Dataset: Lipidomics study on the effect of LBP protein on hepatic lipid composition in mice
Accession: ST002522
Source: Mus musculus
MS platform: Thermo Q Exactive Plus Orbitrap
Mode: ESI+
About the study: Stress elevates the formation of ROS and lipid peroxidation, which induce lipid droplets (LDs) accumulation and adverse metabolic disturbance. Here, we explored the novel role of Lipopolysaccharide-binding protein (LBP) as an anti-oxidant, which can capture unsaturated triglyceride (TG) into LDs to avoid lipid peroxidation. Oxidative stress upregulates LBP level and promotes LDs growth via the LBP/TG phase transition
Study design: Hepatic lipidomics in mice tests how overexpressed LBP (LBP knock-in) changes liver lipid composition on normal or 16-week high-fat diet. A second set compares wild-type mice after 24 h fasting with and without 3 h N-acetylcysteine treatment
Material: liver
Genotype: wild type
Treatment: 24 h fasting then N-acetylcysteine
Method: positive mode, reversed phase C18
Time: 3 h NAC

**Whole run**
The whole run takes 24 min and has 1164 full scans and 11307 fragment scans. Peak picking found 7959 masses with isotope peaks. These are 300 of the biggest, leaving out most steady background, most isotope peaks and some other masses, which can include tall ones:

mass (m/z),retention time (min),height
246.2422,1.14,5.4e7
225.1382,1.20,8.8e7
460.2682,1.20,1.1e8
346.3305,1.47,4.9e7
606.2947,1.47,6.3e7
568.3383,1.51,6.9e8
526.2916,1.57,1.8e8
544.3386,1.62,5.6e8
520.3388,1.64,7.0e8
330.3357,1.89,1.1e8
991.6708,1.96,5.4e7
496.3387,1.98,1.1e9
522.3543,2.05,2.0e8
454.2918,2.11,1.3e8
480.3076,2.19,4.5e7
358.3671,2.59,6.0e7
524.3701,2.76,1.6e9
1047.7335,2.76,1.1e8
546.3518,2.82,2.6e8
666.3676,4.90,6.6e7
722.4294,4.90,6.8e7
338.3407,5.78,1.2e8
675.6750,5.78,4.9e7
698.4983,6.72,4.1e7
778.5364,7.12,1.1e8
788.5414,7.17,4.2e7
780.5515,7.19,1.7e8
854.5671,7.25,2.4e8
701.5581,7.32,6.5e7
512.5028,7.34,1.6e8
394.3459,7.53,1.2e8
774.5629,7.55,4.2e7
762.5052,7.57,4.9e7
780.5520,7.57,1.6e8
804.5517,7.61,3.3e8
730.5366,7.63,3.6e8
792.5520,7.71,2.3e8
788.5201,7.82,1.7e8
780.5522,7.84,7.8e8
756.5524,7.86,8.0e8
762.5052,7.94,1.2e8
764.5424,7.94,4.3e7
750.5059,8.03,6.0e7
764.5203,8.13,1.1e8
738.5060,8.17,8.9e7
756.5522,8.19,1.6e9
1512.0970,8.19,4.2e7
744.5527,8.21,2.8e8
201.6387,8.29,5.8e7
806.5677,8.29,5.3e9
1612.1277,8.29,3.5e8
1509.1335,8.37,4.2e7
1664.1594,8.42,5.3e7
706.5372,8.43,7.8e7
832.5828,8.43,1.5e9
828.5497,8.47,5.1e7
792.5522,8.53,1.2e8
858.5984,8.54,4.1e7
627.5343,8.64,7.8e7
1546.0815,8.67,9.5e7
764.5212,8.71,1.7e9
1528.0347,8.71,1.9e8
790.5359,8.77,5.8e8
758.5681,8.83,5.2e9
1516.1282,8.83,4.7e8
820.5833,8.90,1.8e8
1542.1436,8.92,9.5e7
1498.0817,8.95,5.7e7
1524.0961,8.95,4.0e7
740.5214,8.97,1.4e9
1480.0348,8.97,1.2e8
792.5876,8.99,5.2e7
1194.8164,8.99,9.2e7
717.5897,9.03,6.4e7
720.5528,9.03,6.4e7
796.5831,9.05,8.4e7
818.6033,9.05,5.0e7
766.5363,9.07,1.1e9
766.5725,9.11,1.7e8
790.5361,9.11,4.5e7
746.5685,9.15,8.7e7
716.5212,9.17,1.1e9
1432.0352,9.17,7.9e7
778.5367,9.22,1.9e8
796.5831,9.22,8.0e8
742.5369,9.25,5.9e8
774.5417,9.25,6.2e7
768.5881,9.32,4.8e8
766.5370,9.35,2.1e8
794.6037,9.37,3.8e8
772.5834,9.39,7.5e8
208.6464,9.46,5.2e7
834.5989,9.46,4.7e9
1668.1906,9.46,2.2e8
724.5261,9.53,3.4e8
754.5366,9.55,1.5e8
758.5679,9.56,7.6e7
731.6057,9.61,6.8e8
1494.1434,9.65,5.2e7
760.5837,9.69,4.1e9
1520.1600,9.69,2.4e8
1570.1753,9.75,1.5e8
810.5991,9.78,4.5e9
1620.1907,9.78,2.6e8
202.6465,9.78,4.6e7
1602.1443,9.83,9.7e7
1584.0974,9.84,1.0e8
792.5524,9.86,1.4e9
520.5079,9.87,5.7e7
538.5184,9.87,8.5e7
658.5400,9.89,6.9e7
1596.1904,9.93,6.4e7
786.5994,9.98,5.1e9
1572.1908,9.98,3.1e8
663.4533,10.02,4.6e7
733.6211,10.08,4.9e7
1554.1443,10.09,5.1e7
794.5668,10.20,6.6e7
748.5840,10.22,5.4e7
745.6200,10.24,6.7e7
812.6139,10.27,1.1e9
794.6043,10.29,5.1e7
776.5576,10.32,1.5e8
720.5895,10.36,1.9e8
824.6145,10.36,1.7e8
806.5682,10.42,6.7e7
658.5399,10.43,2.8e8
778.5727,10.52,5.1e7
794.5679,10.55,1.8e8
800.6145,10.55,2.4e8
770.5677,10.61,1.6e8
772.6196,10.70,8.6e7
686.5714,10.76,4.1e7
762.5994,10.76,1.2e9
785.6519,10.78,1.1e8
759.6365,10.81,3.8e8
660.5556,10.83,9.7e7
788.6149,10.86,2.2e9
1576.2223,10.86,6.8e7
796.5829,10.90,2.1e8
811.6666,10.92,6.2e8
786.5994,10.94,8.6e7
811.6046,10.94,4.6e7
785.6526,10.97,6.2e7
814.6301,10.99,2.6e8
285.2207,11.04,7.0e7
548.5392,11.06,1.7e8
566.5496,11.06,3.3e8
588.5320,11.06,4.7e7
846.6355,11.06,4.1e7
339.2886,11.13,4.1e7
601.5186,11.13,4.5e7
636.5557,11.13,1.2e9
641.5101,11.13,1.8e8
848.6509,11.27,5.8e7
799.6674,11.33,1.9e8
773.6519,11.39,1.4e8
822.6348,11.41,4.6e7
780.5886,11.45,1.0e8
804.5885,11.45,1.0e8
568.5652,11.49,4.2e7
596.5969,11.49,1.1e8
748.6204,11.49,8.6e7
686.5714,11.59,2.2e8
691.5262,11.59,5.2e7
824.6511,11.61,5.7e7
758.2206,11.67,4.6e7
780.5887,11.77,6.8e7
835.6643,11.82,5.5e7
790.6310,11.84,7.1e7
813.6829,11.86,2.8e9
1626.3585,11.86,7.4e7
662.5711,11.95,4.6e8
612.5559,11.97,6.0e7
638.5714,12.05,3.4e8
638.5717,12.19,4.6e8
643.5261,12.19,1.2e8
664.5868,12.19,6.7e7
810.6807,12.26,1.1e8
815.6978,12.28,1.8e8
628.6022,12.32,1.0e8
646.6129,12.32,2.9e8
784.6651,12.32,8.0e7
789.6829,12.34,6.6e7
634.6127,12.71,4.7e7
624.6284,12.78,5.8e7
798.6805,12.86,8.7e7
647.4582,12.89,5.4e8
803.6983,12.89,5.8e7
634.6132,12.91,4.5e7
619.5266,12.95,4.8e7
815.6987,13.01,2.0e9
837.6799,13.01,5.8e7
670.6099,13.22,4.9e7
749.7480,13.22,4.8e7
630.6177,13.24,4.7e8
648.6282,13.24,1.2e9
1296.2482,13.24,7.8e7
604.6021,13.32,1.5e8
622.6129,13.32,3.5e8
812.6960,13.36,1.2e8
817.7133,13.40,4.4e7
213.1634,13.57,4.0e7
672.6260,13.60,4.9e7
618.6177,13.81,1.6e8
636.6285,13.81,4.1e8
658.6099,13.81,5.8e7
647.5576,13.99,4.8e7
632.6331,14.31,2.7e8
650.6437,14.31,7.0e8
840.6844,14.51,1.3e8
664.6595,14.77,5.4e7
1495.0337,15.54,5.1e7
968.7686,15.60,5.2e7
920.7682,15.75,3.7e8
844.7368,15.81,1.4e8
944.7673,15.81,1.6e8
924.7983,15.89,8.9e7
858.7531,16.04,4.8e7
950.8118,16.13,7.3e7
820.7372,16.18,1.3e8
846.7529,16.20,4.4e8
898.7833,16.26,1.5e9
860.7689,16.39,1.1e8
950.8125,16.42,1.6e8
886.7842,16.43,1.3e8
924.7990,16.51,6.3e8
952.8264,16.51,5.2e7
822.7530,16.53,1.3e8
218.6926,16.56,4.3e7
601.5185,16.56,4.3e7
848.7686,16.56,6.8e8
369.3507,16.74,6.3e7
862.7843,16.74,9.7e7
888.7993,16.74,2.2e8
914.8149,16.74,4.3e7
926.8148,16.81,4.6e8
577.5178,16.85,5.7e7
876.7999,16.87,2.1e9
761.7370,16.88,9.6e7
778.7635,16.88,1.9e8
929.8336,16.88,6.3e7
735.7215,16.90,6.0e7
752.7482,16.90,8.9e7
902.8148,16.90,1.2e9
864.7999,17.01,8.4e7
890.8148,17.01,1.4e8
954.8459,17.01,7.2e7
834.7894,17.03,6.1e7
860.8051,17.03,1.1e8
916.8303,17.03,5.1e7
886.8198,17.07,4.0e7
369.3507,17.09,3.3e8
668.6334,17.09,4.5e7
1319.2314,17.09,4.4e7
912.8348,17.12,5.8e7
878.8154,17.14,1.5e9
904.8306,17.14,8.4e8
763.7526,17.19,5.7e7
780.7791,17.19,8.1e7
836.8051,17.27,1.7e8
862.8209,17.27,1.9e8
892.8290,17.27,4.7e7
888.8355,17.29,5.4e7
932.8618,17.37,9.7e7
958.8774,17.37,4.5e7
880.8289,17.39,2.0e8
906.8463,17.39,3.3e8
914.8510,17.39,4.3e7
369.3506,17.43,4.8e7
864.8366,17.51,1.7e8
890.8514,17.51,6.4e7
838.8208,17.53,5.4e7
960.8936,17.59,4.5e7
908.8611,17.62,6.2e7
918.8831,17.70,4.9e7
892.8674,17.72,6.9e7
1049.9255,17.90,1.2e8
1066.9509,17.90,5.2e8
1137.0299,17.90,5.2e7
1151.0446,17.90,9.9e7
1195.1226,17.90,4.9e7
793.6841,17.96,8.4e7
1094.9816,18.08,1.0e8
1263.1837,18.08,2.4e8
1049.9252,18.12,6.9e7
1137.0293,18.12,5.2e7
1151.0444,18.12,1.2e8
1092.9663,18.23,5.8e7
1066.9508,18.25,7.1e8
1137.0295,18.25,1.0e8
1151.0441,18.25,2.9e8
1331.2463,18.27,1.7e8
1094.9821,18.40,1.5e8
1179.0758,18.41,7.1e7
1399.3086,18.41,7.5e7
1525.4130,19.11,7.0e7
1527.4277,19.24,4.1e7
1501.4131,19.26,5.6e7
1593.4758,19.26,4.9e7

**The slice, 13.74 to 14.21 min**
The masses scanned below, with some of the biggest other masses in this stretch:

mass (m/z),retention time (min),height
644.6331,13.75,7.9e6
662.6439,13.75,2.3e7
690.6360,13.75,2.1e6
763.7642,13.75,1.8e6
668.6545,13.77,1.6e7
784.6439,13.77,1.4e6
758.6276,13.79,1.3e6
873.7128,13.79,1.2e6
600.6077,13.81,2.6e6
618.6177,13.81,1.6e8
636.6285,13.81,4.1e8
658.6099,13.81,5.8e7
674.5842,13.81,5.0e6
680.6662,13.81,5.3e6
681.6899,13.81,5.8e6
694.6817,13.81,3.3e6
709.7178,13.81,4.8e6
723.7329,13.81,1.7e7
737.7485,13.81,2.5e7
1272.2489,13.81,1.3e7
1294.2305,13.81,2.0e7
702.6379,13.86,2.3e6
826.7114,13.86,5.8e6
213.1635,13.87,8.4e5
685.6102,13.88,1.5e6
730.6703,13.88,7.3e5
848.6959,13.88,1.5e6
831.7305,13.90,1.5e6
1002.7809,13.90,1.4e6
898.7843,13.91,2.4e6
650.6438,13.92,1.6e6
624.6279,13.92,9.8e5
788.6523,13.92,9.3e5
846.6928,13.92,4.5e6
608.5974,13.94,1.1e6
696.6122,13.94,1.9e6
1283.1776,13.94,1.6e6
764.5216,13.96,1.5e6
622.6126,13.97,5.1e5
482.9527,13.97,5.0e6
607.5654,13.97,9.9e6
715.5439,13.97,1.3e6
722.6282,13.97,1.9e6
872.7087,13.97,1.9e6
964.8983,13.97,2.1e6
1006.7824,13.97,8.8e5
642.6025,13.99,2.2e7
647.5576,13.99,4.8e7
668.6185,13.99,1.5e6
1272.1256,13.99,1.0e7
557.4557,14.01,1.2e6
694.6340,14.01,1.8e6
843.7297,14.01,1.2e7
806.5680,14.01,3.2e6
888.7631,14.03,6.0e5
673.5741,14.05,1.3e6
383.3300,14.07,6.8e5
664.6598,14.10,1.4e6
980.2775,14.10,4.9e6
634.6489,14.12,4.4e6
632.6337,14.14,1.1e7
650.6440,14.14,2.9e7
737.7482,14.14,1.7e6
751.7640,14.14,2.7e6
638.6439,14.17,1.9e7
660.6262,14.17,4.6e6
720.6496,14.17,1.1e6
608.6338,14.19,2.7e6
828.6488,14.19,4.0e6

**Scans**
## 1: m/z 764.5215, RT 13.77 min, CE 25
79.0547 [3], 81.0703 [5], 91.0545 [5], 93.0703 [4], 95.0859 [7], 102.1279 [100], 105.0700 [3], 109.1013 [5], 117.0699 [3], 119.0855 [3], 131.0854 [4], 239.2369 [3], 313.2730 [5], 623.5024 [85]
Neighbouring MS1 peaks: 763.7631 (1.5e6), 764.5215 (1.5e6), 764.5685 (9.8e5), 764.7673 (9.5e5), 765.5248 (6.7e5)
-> Ion C43H75NO8P+, likely [M+H]+ of C43H74NO8P; structure open. Likely class: Glycerophospholipids.
Peak assignments: m/z 81.0703 C6H9+; m/z 91.0545 C7H7+; m/z 93.0703 C7H9+; m/z 95.0859 C7H11+; m/z 102.1279 C6H16N+; m/z 109.1013 C8H13+; m/z 313.2730 C19H37O3+

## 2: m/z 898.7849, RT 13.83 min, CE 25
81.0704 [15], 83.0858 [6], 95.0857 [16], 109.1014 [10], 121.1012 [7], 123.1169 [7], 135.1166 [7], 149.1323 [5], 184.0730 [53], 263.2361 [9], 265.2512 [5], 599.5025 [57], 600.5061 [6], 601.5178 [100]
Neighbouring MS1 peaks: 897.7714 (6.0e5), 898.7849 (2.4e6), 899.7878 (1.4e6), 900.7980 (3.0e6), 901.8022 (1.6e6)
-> Lipid: TG 54:5 (C57H100O6, [M+NH4]+).
Peak assignments: m/z 81.0704 C6H9+; m/z 83.0858 C6H11+; m/z 95.0857 C7H11+; m/z 109.1014 C8H13+; m/z 121.1012 C9H13+; m/z 123.1169 C9H15+; m/z 135.1166 C10H15+; m/z 149.1323 C11H17+; m/z 599.5025 C39H67O4+; m/z 601.5178 C39H69O4+

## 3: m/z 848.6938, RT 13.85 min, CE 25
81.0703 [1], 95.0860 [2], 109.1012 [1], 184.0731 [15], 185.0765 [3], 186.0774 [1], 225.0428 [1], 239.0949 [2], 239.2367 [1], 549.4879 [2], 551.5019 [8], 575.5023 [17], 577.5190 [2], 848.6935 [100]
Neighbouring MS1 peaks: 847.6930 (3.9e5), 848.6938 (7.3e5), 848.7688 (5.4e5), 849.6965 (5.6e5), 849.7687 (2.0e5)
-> Low-mass fragments fit 109.1012 C8H13+, 95.0860 C7H11+, 81.0703 C6H9+.

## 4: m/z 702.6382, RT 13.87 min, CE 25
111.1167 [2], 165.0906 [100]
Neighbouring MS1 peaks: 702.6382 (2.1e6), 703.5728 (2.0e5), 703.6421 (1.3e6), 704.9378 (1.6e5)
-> Formula only (level 4): ion C45H84NO4+; adduct uncertain.
Peak assignments: m/z 165.0906 C10H13O2+

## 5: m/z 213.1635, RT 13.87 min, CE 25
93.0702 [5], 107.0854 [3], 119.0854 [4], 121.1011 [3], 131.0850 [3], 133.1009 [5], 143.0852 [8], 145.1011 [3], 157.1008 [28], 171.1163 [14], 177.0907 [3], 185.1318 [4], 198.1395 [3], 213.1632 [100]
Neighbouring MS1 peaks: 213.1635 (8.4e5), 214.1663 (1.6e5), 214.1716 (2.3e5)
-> Composition C16H21+; not identified further.
Peak assignments: m/z 93.0702 C7H9+; m/z 107.0854 C8H11+; m/z 119.0854 C9H11+ (loss of C7H10); m/z 121.1011 C9H13+ (loss of C7H8); m/z 131.0850 C10H11+ (loss of C6H10); m/z 133.1009 C10H13+ (loss of C6H8); m/z 143.0852 C11H11+ (loss of C5H10); m/z 145.1011 C11H13+ (loss of C5H8); m/z 157.1008 C12H13+ (loss of C4H8); m/z 171.1163 C13H15+ (loss of C3H6); m/z 213.1632 precursor

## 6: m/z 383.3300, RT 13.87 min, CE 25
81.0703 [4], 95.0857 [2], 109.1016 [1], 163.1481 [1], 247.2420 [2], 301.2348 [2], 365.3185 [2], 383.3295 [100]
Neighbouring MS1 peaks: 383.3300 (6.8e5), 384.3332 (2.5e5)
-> Composition C27H43O+; not identified further. Likely class: Steroids and steroid derivatives.
Possible structures (probability): 3,5-cholestadien-7-one, CC(C)CCCC(C)C1CCC2C3C(=O)C=C4C=CCCC4(C)C3CCC12C as [M+H]+: 18%; CC(C)CCCC(C)C1CCC2C3C(C=O)=C4C=CCCC4(C)C3CCC12C as [M+H]+: 11%; 7-Oxocholesterol, CC(C)CCCC(C)C1CCC2C3C(=O)C=C4CC(O)CCC4(C)C3CCC12C as [M+H-H2O]+: 7%; CC(C)CCCC(C)C1CCC2C3=CC=C4CC(=O)CCC4(C)C3CCC21C as [M+H]+: 6%; something else: 58%
Peak assignments: m/z 81.0703 C6H9+; m/z 95.0857 C7H11+; m/z 109.1016 C8H13+; m/z 163.1481 C12H19+; m/z 247.2420 C18H31+; m/z 383.3295 precursor

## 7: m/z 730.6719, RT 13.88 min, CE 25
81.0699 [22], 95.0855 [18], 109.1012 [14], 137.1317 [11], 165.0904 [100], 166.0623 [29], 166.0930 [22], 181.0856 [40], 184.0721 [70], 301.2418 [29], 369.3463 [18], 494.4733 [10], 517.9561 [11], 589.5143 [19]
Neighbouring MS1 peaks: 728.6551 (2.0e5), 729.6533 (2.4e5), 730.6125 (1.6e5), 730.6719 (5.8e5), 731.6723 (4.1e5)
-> Low-mass fragments fit 109.1012 C8H13+, 95.0855 C7H11+, 81.0699 C6H9+.

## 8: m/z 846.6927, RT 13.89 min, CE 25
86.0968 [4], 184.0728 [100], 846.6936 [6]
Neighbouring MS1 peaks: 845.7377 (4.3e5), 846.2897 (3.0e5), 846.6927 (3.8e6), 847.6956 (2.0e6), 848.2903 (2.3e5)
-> Ion C48H97NO8P+, likely [M+H]+ of C48H96NO8P; structure open. Likely class: Glycerophospholipids.
Peak assignments: m/z 184.0728 C5H15NO4P+; m/z 846.6936 precursor

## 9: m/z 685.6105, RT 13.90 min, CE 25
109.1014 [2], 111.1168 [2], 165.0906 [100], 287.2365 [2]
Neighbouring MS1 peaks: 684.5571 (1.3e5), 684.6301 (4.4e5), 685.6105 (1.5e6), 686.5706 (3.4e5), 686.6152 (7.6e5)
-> Level 4: C45H80O4 | [M+H]+.
Peak assignments: m/z 165.0906 C10H13O2+

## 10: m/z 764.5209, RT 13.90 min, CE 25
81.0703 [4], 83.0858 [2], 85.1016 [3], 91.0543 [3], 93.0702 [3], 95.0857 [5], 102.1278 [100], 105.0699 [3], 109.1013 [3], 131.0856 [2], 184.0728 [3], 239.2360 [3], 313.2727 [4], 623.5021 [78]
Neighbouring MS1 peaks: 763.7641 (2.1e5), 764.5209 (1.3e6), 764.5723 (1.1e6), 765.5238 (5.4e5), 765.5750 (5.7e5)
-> [M+H]+ of PE 38:6, C43H74NO8P (rule-based lipid annotation).
Peak assignments: m/z 95.0857 C7H11+; m/z 102.1278 C6H16N+

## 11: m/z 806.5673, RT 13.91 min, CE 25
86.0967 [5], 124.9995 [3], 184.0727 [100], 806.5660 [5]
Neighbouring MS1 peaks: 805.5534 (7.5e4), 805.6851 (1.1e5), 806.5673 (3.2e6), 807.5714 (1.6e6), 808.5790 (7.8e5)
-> Lipid PC 38:6 (C46H80NO8P, [M+H]+); chains and positions are not fixed.
Peak assignments: m/z 86.0967 C5H12N+; m/z 184.0727 C5H15NO4P+; m/z 806.5660 precursor

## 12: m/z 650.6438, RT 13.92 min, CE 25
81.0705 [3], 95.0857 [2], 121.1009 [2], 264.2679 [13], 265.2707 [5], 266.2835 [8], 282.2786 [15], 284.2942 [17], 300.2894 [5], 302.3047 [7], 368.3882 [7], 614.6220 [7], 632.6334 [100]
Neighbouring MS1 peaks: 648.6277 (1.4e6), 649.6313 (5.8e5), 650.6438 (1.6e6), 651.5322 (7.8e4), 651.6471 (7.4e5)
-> Composition C42H84NO3+; not identified further. Likely class: Sphingolipids.
Peak assignments: m/z 264.2679 C18H34N+; m/z 266.2835 C18H36N+; m/z 282.2786 C18H36NO+; m/z 284.2942 C18H38NO+; m/z 300.2894 C18H38NO2+; m/z 302.3047 C18H40NO2+; m/z 368.3882 C24H50NO+; m/z 614.6220 C42H80NO+ (loss of 2 H2O); m/z 632.6334 C42H82NO2+ (loss of H2O)

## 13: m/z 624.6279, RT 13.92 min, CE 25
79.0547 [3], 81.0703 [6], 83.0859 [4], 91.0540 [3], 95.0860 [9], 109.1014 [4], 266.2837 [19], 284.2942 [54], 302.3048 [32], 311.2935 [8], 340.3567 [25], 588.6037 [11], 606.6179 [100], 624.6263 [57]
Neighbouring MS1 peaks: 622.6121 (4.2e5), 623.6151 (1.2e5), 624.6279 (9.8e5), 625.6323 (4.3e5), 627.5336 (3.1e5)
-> Cer 40:0;O2, C40H81NO3, [M+H]+ (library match). Compound class: ceramide.
Peak assignments: m/z 95.0860 C7H11+; m/z 109.1014 C8H13+; m/z 266.2837 C18H36N+; m/z 284.2942 C18H38NO+; m/z 302.3048 C18H40NO2+; m/z 340.3567 C22H46NO+; m/z 606.6179 C40H80NO2+ (loss of H2O); m/z 624.6263 precursor

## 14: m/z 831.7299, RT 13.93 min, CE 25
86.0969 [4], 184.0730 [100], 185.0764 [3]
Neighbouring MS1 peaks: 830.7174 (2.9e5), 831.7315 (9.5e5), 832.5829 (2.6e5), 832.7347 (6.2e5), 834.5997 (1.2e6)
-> Lipid: SM 43:0;O2 (C48H99N2O6P, [M+H]+).
Peak assignments: m/z 184.0730 C5H15NO4P+

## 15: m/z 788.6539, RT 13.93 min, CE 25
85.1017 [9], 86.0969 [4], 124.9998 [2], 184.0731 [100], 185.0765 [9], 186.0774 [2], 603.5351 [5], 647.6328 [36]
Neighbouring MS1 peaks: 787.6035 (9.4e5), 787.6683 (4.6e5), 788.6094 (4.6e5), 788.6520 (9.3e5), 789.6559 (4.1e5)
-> Composition C45H91NO7P+; not identified further. Likely class: Glycerophospholipids.
Peak assignments: m/z 85.1017 C6H13+; m/z 184.0731 C5H15NO4P+; m/z 647.6328 C43H83O3+

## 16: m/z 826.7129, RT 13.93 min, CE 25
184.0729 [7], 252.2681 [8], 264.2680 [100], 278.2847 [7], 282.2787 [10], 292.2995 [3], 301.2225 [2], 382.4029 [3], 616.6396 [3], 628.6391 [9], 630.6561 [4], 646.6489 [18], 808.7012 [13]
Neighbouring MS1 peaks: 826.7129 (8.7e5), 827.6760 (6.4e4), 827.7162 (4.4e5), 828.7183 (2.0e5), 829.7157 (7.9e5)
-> The fragments point to hexosylceramide: HexCer 18:1;O2/25:0, C49H95NO8, [M+H]+.
Peak assignments: m/z 252.2681 C17H34N+; m/z 264.2680 C18H34N+; m/z 278.2847 C19H36N+; m/z 282.2787 C18H36NO+; m/z 628.6391 C43H82NO+; m/z 646.6489 C43H84NO2+; m/z 808.7012 C49H94NO7+ (loss of H2O)

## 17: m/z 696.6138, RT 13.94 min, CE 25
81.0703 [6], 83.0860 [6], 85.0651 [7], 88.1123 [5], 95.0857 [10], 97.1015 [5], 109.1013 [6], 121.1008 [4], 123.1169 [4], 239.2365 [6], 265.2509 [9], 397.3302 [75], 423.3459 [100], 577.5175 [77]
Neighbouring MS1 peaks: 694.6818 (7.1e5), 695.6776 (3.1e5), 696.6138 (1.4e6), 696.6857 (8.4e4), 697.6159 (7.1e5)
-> Composition C42H82NO6+; not identified further. Likely class: Glycerolipids.
Peak assignments: m/z 81.0703 C6H9+; m/z 83.0860 C6H11+; m/z 85.0651 C5H9O+; m/z 95.0857 C7H11+; m/z 97.1015 C7H13+; m/z 109.1013 C8H13+; m/z 121.1008 C9H13+; m/z 239.2365 C16H31O+; m/z 397.3302 C24H45O4+; m/z 423.3459 C26H47O4+; m/z 577.5175 C37H69O4+

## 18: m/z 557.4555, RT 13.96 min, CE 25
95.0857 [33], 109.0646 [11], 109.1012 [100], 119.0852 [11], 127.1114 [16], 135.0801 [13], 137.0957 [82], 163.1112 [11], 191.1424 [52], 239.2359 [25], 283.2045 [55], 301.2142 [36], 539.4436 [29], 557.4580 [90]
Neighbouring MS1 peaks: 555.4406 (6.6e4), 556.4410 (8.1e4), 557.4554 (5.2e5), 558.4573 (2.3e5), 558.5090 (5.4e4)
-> Composition C36H61O4+; not identified further.
Peak assignments: m/z 95.0857 C7H11+; m/z 109.0646 C7H9O+; m/z 109.1012 C8H13+; m/z 119.0852 C9H11+; m/z 127.1114 C8H15O+; m/z 135.0801 C9H11O+; m/z 137.0957 C9H13O+; m/z 163.1112 C11H15O+; m/z 191.1424 C13H19O+; m/z 557.4580 precursor

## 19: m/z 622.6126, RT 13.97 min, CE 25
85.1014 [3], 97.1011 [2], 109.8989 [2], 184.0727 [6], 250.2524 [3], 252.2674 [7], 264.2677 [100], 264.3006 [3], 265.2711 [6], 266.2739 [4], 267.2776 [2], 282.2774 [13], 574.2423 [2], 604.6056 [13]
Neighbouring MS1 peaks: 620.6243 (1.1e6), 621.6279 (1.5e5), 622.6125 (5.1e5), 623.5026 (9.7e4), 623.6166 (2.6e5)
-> Composition C40H80NO3+; not identified further. A better scan would help confirm this.

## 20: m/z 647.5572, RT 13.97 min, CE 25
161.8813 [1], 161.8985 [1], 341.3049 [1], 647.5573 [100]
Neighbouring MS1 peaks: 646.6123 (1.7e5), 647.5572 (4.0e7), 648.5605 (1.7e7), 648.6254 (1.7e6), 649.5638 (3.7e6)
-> Composition C39H76NaO5+; not identified further. This ion alone may not settle the call.

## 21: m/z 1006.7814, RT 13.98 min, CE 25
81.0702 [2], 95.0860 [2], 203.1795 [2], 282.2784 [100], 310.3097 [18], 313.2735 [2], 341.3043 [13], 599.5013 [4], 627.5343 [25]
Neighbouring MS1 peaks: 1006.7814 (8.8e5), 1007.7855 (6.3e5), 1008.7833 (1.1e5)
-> Ion C59H109NO9P+, likely [M+H]+ of C59H108NO9P; structure open. Likely class: Glycerophospholipids.
Possible structures for C59H108NO9P [M+H]+ (probability): CCCCCC=CCC=CCC=CCC=CCCCC(=O)OC(COC(=O)CCCCCCCCCCCCCCCCC)COP(=O)(O)OCCNC(=O)CCCCCCCCCCCCCCC: 22%; CCCCCC=CCC=CCC=CCC=CCCCC(=O)OCC(COP(=O)(O)OCCNC(=O)CCCCCCCCCCCCCCC)OC(=O)CCCCCCCCCCCCCCCCC: 21%; something else: 57%
Peak assignments: m/z 282.2784 C18H36NO+; m/z 310.3097 C20H40NO+; m/z 341.3043 C21H41O3+; m/z 627.5343 C41H71O4+

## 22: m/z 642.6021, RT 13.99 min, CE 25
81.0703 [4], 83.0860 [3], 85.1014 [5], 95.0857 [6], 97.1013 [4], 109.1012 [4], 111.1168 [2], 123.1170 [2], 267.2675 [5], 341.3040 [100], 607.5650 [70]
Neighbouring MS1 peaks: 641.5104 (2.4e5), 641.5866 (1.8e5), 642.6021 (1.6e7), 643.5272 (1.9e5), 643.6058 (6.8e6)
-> Appears at about the same time as scan 20, and together they fit one molecule, C39H76O5, as [M+Na]+ there and [M+NH4]+ here. Lipid: DG 18:0_18:0 (C39H76O5, [M+NH4]+).
Peak assignments: m/z 85.1014 C6H13+; m/z 95.0857 C7H11+; m/z 267.2675 C18H35O+; m/z 607.5650 C39H75O4+ (loss of H2O + NH3)

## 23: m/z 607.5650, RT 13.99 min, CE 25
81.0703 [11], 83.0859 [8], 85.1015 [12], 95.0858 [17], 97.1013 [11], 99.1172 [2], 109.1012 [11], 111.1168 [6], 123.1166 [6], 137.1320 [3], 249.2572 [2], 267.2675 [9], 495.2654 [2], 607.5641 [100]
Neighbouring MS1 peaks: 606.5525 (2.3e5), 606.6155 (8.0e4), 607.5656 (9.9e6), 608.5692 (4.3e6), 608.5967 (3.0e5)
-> Comes out with scan 22, and together they fit one molecule, C39H76O5, as [M+NH4]+ there and [M+H-H2O]+ here. That would make the ion C39H75O4+.
Peak assignments: m/z 81.0703 C6H9+; m/z 83.0859 C6H11+; m/z 85.1015 C6H13+; m/z 95.0858 C7H11+; m/z 97.1013 C7H13+; m/z 99.1172 C7H15+; m/z 109.1012 C8H13+; m/z 111.1168 C8H15+; m/z 123.1166 C9H15+; m/z 137.1320 C10H17+; m/z 249.2572 C18H33+; m/z 607.5641 precursor

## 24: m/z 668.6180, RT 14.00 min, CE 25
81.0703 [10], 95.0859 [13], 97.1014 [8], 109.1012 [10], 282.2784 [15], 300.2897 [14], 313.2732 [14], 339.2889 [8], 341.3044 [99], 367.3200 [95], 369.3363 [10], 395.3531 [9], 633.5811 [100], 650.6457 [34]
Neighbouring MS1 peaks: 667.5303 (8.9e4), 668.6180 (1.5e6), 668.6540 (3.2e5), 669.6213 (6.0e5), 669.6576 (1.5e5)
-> DG 18:0_20:1, C41H78O5, [M+NH4]+; diacylglycerol by its class-specific fragments.
Peak assignments: m/z 81.0703 C6H9+; m/z 95.0859 C7H11+; m/z 97.1014 C7H13+; m/z 109.1012 C8H13+; m/z 282.2784 C18H36NO+; m/z 300.2897 C18H38NO2+; m/z 313.2732 C19H37O3+; m/z 339.2889 C21H39O3+; m/z 341.3044 C21H41O3+; m/z 367.3200 C23H43O3+; m/z 369.3363 C23H45O3+; m/z 395.3531 C25H47O3+; m/z 633.5811 C41H77O4+ (loss of H2O + NH3)

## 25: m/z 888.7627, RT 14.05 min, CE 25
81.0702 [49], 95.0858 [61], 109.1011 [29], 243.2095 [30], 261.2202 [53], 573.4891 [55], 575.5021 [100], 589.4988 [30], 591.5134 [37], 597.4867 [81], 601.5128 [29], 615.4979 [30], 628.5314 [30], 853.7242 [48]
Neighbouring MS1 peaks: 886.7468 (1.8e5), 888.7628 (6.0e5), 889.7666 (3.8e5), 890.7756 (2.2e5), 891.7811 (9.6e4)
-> Composition C55H102NO7+; not identified further. Likely class: Glycerolipids.
Peak assignments: m/z 81.0702 C6H9+; m/z 95.0858 C7H11+; m/z 109.1011 C8H13+; m/z 573.4891 C37H65O4+; m/z 575.5021 C37H67O4+; m/z 615.4979 C39H67O5+; m/z 628.5314 C40H70NO4+

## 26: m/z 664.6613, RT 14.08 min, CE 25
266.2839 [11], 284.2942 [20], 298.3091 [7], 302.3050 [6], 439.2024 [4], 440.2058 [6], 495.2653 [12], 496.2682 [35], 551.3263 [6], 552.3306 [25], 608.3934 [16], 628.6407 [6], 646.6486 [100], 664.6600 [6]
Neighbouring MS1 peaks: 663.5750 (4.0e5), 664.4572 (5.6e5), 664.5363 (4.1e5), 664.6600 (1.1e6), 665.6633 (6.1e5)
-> Ion C43H86NO3+, likely [M+H]+ of C43H85NO3; structure open. Likely class: Sphingolipids.
Peak assignments: m/z 266.2839 C18H36N+; m/z 284.2942 C18H38NO+; m/z 302.3050 C18H40NO2+; m/z 628.6407 C43H82NO+ (loss of 2 H2O); m/z 646.6486 C43H84NO2+ (loss of H2O); m/z 664.6600 precursor

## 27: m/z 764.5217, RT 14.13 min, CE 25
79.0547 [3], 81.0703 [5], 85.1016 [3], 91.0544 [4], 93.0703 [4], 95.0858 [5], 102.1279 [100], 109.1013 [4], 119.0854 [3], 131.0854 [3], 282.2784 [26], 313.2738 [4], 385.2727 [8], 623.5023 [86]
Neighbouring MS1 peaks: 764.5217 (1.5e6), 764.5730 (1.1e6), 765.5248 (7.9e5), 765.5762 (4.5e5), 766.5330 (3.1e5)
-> Lipid: PE 38:6 (C43H74NO8P, [M+H]+).
Peak assignments: m/z 81.0703 C6H9+; m/z 91.0544 C7H7+; m/z 95.0858 C7H11+; m/z 102.1279 C6H16N+; m/z 282.2784 C18H36NO+; m/z 313.2738 C19H37O3+

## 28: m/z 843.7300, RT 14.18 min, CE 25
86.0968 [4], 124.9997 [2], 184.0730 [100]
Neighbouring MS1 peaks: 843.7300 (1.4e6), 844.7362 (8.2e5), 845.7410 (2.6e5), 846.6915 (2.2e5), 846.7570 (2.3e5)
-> Composition C49H100N2O6P+; not identified further.
Peak assignments: m/z 184.0730 C5H15NO4P+

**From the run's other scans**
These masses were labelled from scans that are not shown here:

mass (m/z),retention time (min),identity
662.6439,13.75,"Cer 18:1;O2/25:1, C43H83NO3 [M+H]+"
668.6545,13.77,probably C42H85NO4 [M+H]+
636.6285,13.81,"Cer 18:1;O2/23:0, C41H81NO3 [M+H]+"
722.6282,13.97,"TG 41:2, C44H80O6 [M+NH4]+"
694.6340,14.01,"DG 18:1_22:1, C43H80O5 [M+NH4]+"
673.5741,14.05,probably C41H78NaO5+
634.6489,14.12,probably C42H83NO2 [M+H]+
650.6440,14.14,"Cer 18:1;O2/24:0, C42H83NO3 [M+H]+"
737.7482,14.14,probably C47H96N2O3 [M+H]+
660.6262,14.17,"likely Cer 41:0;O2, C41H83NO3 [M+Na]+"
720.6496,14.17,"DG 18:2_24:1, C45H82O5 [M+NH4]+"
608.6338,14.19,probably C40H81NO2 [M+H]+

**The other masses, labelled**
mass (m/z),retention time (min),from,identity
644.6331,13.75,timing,probably [M+H-H2O]+ of the molecule that gives 662.6439 (Cer 18:1;O2/25:1)
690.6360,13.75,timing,probably [M+Na]+ of the molecule that gives 668.6545 (C42H85NO4)
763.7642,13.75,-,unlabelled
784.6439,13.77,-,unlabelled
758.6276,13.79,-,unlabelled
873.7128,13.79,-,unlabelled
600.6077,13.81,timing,probably [M+H-2H2O]+ of the molecule that gives 636.6285 (Cer 18:1;O2/23:0)
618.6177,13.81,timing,probably [M+H-H2O]+ of the molecule that gives 636.6285 (Cer 18:1;O2/23:0)
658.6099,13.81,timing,probably [M+Na]+ of the molecule that gives 636.6285 (Cer 18:1;O2/23:0)
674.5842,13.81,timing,probably [M+K]+ of the molecule that gives 636.6285 (Cer 18:1;O2/23:0)
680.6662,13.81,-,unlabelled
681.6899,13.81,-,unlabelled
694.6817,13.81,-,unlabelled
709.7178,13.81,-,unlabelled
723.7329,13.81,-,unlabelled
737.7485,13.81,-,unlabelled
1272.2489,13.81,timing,probably [2M+H]+ of the molecule that gives 636.6285 (Cer 18:1;O2/23:0)
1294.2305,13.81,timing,probably [2M+Na]+ of the molecule that gives 636.6285 (Cer 18:1;O2/23:0)
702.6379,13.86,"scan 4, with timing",probably [M+NH4]+ of the molecule that gives 685.6102 (C45H80O4)
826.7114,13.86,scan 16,"HexCer 18:1;O2/25:0, C49H95NO8 [M+H]+"
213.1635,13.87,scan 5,C16H21+
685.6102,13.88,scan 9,probably C45H80O4 [M+H]+
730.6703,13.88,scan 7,unlabelled
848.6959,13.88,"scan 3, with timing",probably [M+Na]+ of the molecule that gives 826.7114 (HexCer 18:1;O2/25:0)
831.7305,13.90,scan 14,"SM 43:0;O2, C48H99N2O6P [M+H]+"
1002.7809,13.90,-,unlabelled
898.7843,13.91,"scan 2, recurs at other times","TG 54:5, C57H100O6 [M+NH4]+ (perhaps background, or a peak's tail)"
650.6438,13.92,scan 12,C42H84NO3+
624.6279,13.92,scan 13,"putatively Cer 40:0;O2, C40H81NO3 [M+H]+"
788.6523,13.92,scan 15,C45H91NO7P+
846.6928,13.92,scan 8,probably C48H96NO8P [M+H]+
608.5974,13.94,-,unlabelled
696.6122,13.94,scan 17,C42H82NO6+
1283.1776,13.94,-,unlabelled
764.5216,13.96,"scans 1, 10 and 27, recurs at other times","PE 38:6, C43H74NO8P [M+H]+ (perhaps background, or a peak's tail)"
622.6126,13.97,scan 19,probably C40H80NO3+
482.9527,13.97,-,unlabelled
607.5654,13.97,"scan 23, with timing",probably [M+H-H2O]+ of the molecule that gives 642.6025 (DG 18:0_18:0)
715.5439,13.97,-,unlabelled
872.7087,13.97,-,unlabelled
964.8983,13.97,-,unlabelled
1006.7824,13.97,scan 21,probably C59H108NO9P [M+H]+
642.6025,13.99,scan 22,"DG 18:0_18:0, C39H76O5 [M+NH4]+"
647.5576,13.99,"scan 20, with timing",probably [M+Na]+ of the molecule that gives 642.6025 (DG 18:0_18:0)
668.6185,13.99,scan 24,"DG 18:0_20:1, C41H78O5 [M+NH4]+"
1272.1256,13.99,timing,probably [2M+Na]+ of the molecule that gives 642.6025 (DG 18:0_18:0)
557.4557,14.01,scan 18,C36H61O4+
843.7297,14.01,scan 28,C49H100N2O6P+
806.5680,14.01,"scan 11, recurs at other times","PC 38:6, C46H80NO8P [M+H]+ (perhaps background, or a peak's tail)"
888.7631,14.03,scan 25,C55H102NO7+
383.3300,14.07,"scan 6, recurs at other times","C27H43O+ (perhaps background, or a peak's tail)"
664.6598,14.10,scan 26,probably C43H85NO3 [M+H]+
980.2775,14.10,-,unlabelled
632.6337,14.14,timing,probably [M+H-H2O]+ of the molecule that gives 650.6440 (Cer 18:1;O2/24:0)
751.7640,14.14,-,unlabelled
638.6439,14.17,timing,probably [M+H]+ of the molecule that gives 660.6262 (likely Cer 41:0;O2)
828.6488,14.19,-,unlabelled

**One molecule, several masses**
- At 13.75 min, 2 masses probably come from one molecule, Cer 18:1;O2/25:1 (C43H83NO3): 662.6439 [M+H]+ and 644.6331 [M+H-H2O]+.
- At 13.77 min, 2 masses probably come from one molecule, C42H85NO4: 668.6545 [M+H]+ and 690.6360 [M+Na]+.
- At 13.81 min, 7 masses probably come from one molecule, Cer 18:1;O2/23:0 (C41H81NO3): 636.6285 [M+H]+, 658.6099 [M+Na]+, 674.5842 [M+K]+, 618.6177 [M+H-H2O]+, 600.6077 [M+H-2H2O]+, 1272.2489 [2M+H]+ and 1294.2305 [2M+Na]+.
- At 13.86 min, 2 masses probably come from one molecule, HexCer 18:1;O2/25:0 (C49H95NO8): 826.7114 [M+H]+ and 848.6959 [M+Na]+.
- At 13.88 min, 2 masses probably come from one molecule, C45H80O4: 685.6102 [M+H]+ and 702.6379 [M+NH4]+.
- At 13.99 min, 4 masses probably come from one molecule, DG 18:0_18:0 (C39H76O5): 642.6025 [M+NH4]+, 647.5576 [M+Na]+, 607.5654 [M+H-H2O]+ and 1272.1256 [2M+Na]+.
- At 14.14 min, 2 masses probably come from one molecule, Cer 18:1;O2/24:0 (C42H83NO3): 650.6440 [M+H]+ and 632.6337 [M+H-H2O]+.
- At 14.17 min, 2 masses probably come from one molecule, likely Cer 41:0;O2 (C41H83NO3): 660.6262 [M+Na]+ and 638.6439 [M+H]+.